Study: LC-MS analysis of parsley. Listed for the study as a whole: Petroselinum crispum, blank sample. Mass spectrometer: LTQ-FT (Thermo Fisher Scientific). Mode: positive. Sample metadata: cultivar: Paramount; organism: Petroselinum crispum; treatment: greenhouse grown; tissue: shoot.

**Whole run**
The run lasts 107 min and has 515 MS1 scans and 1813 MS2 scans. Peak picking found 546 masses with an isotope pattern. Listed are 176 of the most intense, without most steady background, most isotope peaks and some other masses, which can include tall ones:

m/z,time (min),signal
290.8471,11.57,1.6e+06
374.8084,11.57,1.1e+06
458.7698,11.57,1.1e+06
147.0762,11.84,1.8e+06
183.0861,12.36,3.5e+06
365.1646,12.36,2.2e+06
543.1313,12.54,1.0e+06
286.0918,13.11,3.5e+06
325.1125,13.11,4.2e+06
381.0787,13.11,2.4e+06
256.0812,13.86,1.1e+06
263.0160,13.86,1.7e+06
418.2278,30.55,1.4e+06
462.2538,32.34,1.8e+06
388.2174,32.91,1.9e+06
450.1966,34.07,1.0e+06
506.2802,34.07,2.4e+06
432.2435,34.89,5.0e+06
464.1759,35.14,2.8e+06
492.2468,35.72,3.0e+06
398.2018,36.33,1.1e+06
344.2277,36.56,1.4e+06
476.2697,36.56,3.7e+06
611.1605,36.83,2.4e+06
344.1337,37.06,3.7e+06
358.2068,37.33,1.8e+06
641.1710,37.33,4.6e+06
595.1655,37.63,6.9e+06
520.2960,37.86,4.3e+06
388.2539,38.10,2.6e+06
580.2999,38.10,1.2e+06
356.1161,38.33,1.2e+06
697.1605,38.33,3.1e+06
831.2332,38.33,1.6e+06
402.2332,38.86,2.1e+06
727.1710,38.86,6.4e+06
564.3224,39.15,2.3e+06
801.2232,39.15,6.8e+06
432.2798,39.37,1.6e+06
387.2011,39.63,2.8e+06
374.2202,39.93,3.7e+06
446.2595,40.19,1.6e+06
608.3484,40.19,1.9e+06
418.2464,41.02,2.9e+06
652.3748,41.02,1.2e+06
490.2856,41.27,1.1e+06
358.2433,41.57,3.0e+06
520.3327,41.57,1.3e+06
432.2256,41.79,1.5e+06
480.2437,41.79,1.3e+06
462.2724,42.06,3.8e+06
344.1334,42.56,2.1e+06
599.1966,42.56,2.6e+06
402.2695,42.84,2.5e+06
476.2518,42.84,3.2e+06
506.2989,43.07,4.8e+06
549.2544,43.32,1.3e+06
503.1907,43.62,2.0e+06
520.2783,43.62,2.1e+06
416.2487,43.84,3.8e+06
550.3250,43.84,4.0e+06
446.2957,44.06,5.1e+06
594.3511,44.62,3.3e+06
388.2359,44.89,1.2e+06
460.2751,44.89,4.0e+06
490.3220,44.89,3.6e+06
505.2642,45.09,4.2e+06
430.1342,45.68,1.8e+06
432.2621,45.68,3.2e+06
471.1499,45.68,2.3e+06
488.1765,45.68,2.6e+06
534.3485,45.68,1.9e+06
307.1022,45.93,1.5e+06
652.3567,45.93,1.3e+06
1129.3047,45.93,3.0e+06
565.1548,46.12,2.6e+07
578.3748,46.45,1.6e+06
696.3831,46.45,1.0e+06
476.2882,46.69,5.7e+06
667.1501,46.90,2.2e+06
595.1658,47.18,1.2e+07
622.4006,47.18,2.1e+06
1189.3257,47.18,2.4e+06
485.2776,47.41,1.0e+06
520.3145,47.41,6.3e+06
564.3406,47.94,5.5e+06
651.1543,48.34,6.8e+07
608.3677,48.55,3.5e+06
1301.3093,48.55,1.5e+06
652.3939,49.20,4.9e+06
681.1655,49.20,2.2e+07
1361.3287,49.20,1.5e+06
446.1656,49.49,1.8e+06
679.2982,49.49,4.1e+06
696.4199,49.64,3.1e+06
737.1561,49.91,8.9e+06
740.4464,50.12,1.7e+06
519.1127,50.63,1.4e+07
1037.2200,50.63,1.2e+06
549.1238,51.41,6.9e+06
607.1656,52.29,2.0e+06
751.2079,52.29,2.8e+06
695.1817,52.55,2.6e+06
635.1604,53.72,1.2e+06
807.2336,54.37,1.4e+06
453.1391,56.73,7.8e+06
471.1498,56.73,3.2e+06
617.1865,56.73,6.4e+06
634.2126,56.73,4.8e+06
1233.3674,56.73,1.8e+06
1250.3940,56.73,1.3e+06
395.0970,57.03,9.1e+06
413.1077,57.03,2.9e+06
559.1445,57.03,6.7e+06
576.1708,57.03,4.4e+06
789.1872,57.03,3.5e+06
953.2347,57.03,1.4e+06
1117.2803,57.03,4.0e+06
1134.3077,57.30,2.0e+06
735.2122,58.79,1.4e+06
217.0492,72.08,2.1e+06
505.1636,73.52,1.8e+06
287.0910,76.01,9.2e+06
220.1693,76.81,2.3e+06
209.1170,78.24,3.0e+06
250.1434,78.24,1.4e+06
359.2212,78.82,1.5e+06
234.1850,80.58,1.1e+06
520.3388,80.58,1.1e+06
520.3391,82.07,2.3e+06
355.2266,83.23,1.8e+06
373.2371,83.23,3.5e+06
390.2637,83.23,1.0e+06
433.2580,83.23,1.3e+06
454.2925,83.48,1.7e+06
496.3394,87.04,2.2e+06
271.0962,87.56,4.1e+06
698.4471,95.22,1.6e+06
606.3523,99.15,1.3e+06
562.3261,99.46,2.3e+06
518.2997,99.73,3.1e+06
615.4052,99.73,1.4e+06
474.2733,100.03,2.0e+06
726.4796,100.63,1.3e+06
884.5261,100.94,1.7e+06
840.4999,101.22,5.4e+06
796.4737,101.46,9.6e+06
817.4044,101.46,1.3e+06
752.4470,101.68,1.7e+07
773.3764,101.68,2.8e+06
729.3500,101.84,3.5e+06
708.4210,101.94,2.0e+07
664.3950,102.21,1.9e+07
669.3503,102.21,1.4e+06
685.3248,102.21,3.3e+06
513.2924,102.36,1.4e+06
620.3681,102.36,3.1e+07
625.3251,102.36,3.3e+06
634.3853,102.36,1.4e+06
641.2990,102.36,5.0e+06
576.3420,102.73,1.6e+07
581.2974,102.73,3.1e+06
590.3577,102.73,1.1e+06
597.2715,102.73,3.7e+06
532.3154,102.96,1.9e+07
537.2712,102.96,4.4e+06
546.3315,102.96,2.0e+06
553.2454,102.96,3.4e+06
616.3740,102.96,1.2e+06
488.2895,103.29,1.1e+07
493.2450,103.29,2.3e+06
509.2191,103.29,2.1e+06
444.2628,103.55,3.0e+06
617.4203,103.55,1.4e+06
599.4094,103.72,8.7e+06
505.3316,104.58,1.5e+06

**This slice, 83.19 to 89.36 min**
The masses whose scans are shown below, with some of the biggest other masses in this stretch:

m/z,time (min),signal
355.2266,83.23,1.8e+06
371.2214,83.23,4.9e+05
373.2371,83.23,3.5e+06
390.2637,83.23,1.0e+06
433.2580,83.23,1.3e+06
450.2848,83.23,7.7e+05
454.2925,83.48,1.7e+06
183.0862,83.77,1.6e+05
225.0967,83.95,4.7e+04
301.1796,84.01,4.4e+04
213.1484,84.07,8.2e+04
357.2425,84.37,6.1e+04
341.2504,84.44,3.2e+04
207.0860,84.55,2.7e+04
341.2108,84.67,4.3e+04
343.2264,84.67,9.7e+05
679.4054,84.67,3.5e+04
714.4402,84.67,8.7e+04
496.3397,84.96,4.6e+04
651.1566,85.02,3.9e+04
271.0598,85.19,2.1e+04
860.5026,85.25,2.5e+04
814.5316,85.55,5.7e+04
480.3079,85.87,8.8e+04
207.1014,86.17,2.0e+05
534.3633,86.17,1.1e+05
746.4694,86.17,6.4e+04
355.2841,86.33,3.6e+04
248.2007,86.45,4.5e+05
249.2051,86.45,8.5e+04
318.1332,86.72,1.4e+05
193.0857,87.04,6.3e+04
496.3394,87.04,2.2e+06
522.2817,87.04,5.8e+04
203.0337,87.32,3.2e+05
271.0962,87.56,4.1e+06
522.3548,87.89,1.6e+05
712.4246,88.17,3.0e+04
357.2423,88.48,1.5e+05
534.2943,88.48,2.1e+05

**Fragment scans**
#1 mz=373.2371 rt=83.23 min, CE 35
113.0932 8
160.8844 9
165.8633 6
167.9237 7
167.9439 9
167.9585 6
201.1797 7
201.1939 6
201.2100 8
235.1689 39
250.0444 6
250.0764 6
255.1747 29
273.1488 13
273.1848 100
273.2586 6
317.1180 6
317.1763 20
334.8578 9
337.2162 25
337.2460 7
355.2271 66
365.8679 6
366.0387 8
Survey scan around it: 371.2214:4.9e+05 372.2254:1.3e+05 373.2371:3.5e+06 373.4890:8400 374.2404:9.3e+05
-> The ion is C23H33O4+. Estimated probability 1.00.
Peaks: 355.2271 C23H31O3+ loss of H2O; 337.2162 C23H29O2+ loss of 2 H2O; 273.2586 C20H33+ loss of C3O4; 273.1848 C18H25O2+; 273.1488 C17H21O3+; 255.1747 C18H23O+; 235.1689 C15H23O2+

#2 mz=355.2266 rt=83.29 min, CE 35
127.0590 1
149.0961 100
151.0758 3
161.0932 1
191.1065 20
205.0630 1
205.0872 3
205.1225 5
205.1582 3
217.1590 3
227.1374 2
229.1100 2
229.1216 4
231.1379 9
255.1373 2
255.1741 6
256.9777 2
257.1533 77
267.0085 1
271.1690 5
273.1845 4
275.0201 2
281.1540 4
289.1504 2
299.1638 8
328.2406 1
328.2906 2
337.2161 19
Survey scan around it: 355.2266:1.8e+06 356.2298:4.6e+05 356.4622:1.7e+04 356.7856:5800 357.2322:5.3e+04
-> Comes out with scan 1, which has this ion among its fragments, so it may be a piece formed before the scan. Going by this scan only: The ion is C23H31O3+. Estimated probability 0.99.
Peaks: 337.2161 C23H29O2+ loss of H2O; 299.1638 C19H23O3+ loss of C4H8; 271.1690 C18H23O2+ loss of C5H8O; 257.1533 C17H21O2+ loss of C6H10O; 255.1741 C18H23O+; 231.1379 C15H19O2+; 205.1225 C13H17O2+; 191.1065 C12H15O2+; 149.0961 C10H13O+

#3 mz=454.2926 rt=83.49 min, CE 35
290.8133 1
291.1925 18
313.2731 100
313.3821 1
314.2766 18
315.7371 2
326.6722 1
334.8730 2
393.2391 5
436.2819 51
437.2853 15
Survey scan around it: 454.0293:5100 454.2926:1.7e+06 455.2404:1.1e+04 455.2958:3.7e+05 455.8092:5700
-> lysophosphatidylethanolamine; LPE 16:0; C21H44NO7P; [M+H]+.
Peaks: 436.2819 C21H43NO6P+ loss of H2O; 393.2391 C19H38O6P+ loss of C2H7NO; 313.2731 C19H37O3+

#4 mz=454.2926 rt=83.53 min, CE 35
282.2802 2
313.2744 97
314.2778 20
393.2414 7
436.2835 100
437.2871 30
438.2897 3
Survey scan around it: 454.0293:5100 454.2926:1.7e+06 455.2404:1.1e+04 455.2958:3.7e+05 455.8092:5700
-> [M+H]+ of LPE 16:0, C21H44NO7P (rule-based lipid annotation). Branching and the place of the chain on the backbone are not determined.
Peaks: 436.2835 C21H43NO6P+ loss of H2O; 393.2414 C19H38O6P+ loss of C2H7NO; 313.2744 C19H37O3+

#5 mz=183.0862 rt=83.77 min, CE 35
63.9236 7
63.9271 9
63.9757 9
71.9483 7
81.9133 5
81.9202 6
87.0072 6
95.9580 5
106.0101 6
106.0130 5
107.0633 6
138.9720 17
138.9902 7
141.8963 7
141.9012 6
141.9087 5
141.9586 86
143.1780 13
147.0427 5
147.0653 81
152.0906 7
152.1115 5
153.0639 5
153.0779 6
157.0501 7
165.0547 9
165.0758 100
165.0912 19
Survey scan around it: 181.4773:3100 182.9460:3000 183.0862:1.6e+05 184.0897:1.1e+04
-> Likely Mannitol, OCC(O)C(O)C(O)C(O)CO or a close isomer (C6H14O6, [M+H]+). Estimated probability 0.78.
Peaks: 165.0758 C6H13O5+ loss of H2O; 147.0653 C6H11O4+ loss of 2 H2O; 87.0072 C3H3O3+

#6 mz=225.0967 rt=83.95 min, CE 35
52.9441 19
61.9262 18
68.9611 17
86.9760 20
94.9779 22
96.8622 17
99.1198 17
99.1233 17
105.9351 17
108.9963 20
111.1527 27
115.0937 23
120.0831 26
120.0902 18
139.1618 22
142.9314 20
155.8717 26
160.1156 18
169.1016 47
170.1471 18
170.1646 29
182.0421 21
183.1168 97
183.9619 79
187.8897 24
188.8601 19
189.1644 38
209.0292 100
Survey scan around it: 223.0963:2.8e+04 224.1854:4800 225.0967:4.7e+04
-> No annotation.

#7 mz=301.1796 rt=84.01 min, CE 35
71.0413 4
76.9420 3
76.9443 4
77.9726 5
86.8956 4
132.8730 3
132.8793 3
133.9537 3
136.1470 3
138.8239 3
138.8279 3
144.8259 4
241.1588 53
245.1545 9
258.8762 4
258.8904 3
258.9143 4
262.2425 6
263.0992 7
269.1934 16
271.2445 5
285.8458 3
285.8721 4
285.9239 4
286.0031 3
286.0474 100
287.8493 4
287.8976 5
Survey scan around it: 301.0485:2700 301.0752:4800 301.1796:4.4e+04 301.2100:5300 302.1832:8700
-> Ion formula probably C19H25O3+. Much of the strong signal is not assigned to this ion.

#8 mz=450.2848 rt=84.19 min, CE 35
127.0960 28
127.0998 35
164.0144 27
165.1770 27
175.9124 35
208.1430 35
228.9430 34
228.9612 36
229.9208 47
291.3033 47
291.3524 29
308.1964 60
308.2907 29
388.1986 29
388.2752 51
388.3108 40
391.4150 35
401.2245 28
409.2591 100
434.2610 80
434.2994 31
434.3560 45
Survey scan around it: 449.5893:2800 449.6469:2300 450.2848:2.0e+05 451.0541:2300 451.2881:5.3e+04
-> Ion formula probably C25H40NO6+. Much of the strong signal is not assigned to this ion.

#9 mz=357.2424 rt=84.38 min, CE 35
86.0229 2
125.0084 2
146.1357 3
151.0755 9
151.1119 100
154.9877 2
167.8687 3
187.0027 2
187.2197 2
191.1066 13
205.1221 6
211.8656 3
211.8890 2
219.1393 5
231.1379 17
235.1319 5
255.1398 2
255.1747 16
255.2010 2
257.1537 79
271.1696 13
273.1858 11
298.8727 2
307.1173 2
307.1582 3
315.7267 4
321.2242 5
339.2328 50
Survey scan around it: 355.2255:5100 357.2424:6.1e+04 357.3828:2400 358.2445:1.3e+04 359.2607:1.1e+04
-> The ion is C23H33O3+. Estimated probability 0.96.
Peaks: 339.2328 C23H31O2+ loss of H2O; 273.1858 C18H25O2+ loss of C5H8O; 271.1696 C18H23O2+ loss of C5H10O; 257.1537 C17H21O2+; 255.1747 C18H23O+; 235.1319 C14H19O3+; 231.1379 C15H19O2+; 205.1221 C13H17O2+; 191.1066 C12H15O2+; 151.1119 C10H15O+; 151.0755 C9H11O2+

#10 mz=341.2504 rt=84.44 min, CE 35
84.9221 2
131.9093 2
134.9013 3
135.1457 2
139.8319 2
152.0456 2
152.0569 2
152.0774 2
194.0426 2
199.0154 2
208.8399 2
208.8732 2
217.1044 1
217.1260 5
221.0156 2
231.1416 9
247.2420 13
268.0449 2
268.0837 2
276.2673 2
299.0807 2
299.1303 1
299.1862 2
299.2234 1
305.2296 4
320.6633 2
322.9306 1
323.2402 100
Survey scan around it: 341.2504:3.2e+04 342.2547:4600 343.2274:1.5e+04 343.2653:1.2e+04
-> Candidate ion formulas, none certain: C20H37O2S+, score 0.11. Precursor loses H2O to 323.2402.

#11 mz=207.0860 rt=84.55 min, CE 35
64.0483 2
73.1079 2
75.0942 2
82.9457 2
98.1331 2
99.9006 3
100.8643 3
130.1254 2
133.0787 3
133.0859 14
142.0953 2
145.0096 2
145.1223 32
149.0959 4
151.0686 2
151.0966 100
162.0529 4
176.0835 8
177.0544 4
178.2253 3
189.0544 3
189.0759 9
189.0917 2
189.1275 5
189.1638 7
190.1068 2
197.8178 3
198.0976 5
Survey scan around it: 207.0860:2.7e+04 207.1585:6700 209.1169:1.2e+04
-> Ion formula probably C8H15O6+. This spectrum alone may not be enough to confirm it. Estimated probability 0.81.
Peaks: 189.0759 C8H13O5+ loss of H2O; 151.0966 C6H15O4+ loss of C2O2; 133.0859 C6H13O3+ loss of C2H2O3

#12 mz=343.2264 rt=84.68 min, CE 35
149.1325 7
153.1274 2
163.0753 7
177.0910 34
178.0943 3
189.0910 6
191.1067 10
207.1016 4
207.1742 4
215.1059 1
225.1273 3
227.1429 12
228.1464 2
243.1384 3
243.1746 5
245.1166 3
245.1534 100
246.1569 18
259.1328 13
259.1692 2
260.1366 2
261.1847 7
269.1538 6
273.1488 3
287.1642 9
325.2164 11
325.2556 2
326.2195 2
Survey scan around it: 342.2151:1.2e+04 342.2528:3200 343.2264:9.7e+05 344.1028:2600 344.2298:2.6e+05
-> The ion is C22H31O3+. Estimated probability 1.00.
Peaks: 325.2164 C22H29O2+ loss of H2O; 287.1642 C18H23O3+ loss of C4H8; 269.1538 C18H21O2+ loss of C4H10O; 261.1847 C17H25O2+ loss of C5H6O; 259.1328 C16H19O3+ loss of C6H12; 245.1534 C16H21O2+ loss of C6H10O; 243.1746 C17H23O+; 227.1429 C16H19O+; 207.1742 C14H23O+; 207.1016 C12H15O3+; 191.1067 C12H15O2+; 189.0910 C12H13O2+; 177.0910 C11H13O2+; 163.0753 C10H11O2+; 149.1325 C11H17+

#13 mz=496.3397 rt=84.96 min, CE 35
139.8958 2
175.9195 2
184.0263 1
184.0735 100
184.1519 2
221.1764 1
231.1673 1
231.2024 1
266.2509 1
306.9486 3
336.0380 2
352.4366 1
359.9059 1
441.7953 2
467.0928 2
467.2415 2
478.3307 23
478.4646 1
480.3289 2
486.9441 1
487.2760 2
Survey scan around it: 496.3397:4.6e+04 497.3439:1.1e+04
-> The ion is C24H51NO7P+. Estimated probability 0.96.
Peaks: 478.3307 C24H49NO6P+ loss of H2O; 184.0735 C5H15NO4P+

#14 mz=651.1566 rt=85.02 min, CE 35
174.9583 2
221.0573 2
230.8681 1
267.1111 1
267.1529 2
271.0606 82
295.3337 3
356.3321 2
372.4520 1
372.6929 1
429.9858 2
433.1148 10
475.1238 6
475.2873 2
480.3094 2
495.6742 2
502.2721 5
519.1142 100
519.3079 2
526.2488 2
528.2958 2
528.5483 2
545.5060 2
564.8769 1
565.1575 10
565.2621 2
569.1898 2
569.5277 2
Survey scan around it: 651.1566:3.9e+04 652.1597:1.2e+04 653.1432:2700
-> Likely formula C29H30O17 ([M+H]+, ion C29H31O17+). Estimated probability 0.72.
Peaks: 565.1575 C26H29O14+ loss of C3H2O3; 519.1142 C24H23O13+; 475.1238 C23H23O11+; 433.1148 C21H21O10+; 271.0606 C15H11O5+

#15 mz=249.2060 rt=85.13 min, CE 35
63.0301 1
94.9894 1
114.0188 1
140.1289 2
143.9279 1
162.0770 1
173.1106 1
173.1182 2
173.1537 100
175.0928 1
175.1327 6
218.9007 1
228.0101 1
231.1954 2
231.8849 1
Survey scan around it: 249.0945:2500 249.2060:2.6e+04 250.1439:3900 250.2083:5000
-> Likely formula C13H28O4 ([M+H]+, ion C13H29O4+). Estimated probability 0.96. Class: Organooxygen compounds.
Peaks: 175.1327 C9H19O3+ loss of C4H10O; 173.1537 C10H21O2+ loss of C3H8O2

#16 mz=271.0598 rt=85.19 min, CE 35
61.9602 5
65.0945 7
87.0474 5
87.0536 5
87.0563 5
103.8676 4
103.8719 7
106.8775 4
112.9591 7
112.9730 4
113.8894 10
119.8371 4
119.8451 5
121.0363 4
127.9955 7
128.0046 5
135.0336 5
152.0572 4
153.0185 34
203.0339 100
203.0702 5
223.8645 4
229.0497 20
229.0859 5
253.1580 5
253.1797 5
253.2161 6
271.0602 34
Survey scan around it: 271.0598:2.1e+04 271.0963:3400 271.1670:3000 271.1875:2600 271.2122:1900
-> Ion formula probably C15H11O5+. Estimated probability 0.85.
Peaks: 271.0602 C15H11O5+ (precursor); 229.0497 C13H9O4+ loss of C2H2O; 203.0339 C11H7O4+ loss of C4H4O; 153.0185 C7H5O4+

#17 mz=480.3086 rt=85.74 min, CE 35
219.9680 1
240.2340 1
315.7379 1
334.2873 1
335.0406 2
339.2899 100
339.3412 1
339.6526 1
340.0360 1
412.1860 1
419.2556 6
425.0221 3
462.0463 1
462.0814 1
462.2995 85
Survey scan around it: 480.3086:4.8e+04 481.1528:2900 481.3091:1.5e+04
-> Level 3: LPE 18:1 | C23H46NO7P | [M+H]+.
Peaks: 462.2995 C23H45NO6P+ loss of H2O; 419.2556 C21H40O6P+ loss of C2H7NO; 339.2899 C21H39O3+

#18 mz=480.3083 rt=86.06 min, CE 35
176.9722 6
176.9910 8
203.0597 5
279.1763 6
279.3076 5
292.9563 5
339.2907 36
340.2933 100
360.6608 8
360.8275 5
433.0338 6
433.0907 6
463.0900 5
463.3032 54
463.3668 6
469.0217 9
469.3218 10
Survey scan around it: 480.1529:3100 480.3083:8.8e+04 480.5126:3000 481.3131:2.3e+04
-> lysophosphatidylethanolamine; LPE 18:1; C23H46NO7P; [M+H]+.
Peaks: 339.2907 C21H39O3+

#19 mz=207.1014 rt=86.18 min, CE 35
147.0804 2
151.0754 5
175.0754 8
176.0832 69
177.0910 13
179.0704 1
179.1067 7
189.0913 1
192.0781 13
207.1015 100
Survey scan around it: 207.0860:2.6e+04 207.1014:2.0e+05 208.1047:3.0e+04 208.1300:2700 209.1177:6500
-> The ion is C12H15O3+. Estimated probability 1.00.
Peaks: 207.1015 C12H15O3+ (precursor); 192.0781 C11H12O3+•; 179.1067 C11H15O2+ loss of CO; 177.0910 C11H13O2+ loss of CH2O; 176.0832 C11H12O2+•; 175.0754 C11H11O2+ loss of CH4O; 151.0754 C9H11O2+ loss of C3H4O

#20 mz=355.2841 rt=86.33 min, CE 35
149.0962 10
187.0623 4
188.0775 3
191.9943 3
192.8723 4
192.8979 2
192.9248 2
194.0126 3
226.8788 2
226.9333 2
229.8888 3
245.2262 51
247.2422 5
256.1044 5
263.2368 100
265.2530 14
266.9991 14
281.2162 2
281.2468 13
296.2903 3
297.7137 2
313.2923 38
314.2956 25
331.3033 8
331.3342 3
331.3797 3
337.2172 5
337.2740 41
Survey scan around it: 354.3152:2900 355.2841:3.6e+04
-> Likely the lipid MG 18:2 (C21H38O4, [M+H]+). Estimated probability 0.74.
Peaks: 337.2740 C21H37O3+ loss of H2O; 281.2468 C18H33O2+ loss of C3H6O2; 265.2530 C18H33O+ loss of C3H6O3; 263.2368 C18H31O+ loss of C3H8O3; 247.2422 C18H31+; 245.2262 C18H29+; 149.0962 C10H13O+

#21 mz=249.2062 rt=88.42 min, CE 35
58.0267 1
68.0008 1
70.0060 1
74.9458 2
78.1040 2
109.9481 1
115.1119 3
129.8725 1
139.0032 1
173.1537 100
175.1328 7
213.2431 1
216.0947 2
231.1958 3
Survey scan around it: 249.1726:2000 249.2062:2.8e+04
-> Likely formula C13H28O4 ([M+H]+, ion C13H29O4+). Estimated probability 0.97.
Peaks: 175.1328 C9H19O3+ loss of C4H10O; 173.1537 C10H21O2+ loss of C3H8O2

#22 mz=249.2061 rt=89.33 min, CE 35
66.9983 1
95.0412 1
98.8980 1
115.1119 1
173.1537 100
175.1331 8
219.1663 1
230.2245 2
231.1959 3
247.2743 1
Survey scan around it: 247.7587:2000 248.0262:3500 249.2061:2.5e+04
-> Likely formula C13H28O4 ([M+H]+, ion C13H29O4+). Estimated probability 0.97.
Peaks: 175.1331 C9H19O3+ loss of C4H10O; 173.1537 C10H21O2+ loss of C3H8O2

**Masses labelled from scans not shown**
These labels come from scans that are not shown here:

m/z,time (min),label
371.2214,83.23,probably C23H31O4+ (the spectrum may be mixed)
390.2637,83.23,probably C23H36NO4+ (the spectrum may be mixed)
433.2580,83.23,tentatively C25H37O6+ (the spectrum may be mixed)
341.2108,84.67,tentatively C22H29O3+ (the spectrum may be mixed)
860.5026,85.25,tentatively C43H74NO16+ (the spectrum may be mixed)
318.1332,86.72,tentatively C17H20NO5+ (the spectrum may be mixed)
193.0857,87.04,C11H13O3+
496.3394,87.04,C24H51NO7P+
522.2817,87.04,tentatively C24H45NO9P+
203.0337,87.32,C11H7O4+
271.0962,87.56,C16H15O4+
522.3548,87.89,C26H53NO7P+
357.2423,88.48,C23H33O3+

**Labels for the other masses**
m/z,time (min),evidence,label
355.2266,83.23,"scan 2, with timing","C23H31O3+, probably an in-source fragment of the molecule that gives 373.2371 (C23H33O4+)"
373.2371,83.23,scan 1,C23H33O4+
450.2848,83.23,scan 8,tentatively C25H40NO6+ (the spectrum may be mixed)
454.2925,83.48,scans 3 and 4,"LPE 16:0, C21H44NO7P [M+H]+"
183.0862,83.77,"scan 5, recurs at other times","likely Mannitol or an isomer, C6H14O6 [M+H]+ (perhaps background, or a peak's tail)"
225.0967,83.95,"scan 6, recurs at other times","unknown (perhaps background, or a peak's tail)"
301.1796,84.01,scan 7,tentatively C19H25O3+ (the spectrum may be mixed)
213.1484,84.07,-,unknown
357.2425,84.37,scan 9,C23H33O3+
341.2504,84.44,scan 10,unknown
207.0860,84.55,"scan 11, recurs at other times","tentatively C8H15O6+ (perhaps background, or a peak's tail)"
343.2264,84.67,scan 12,C22H31O3+
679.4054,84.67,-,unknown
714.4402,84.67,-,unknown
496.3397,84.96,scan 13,C24H51NO7P+
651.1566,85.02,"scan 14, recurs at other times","probably C29H30O17 [M+H]+ (perhaps background, or a peak's tail)"
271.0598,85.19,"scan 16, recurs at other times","tentatively C15H11O5+ (perhaps background, or a peak's tail)"
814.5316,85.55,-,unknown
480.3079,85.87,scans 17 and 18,"LPE 18:1, C23H46NO7P [M+H]+"
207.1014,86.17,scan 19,C12H15O3+
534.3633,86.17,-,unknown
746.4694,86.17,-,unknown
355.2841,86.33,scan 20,"likely MG 18:2, C21H38O4 [M+H]+"
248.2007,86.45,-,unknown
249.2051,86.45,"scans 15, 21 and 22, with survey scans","probably an isotope peak of 248.2007, and not the ion that its scan alone suggests"
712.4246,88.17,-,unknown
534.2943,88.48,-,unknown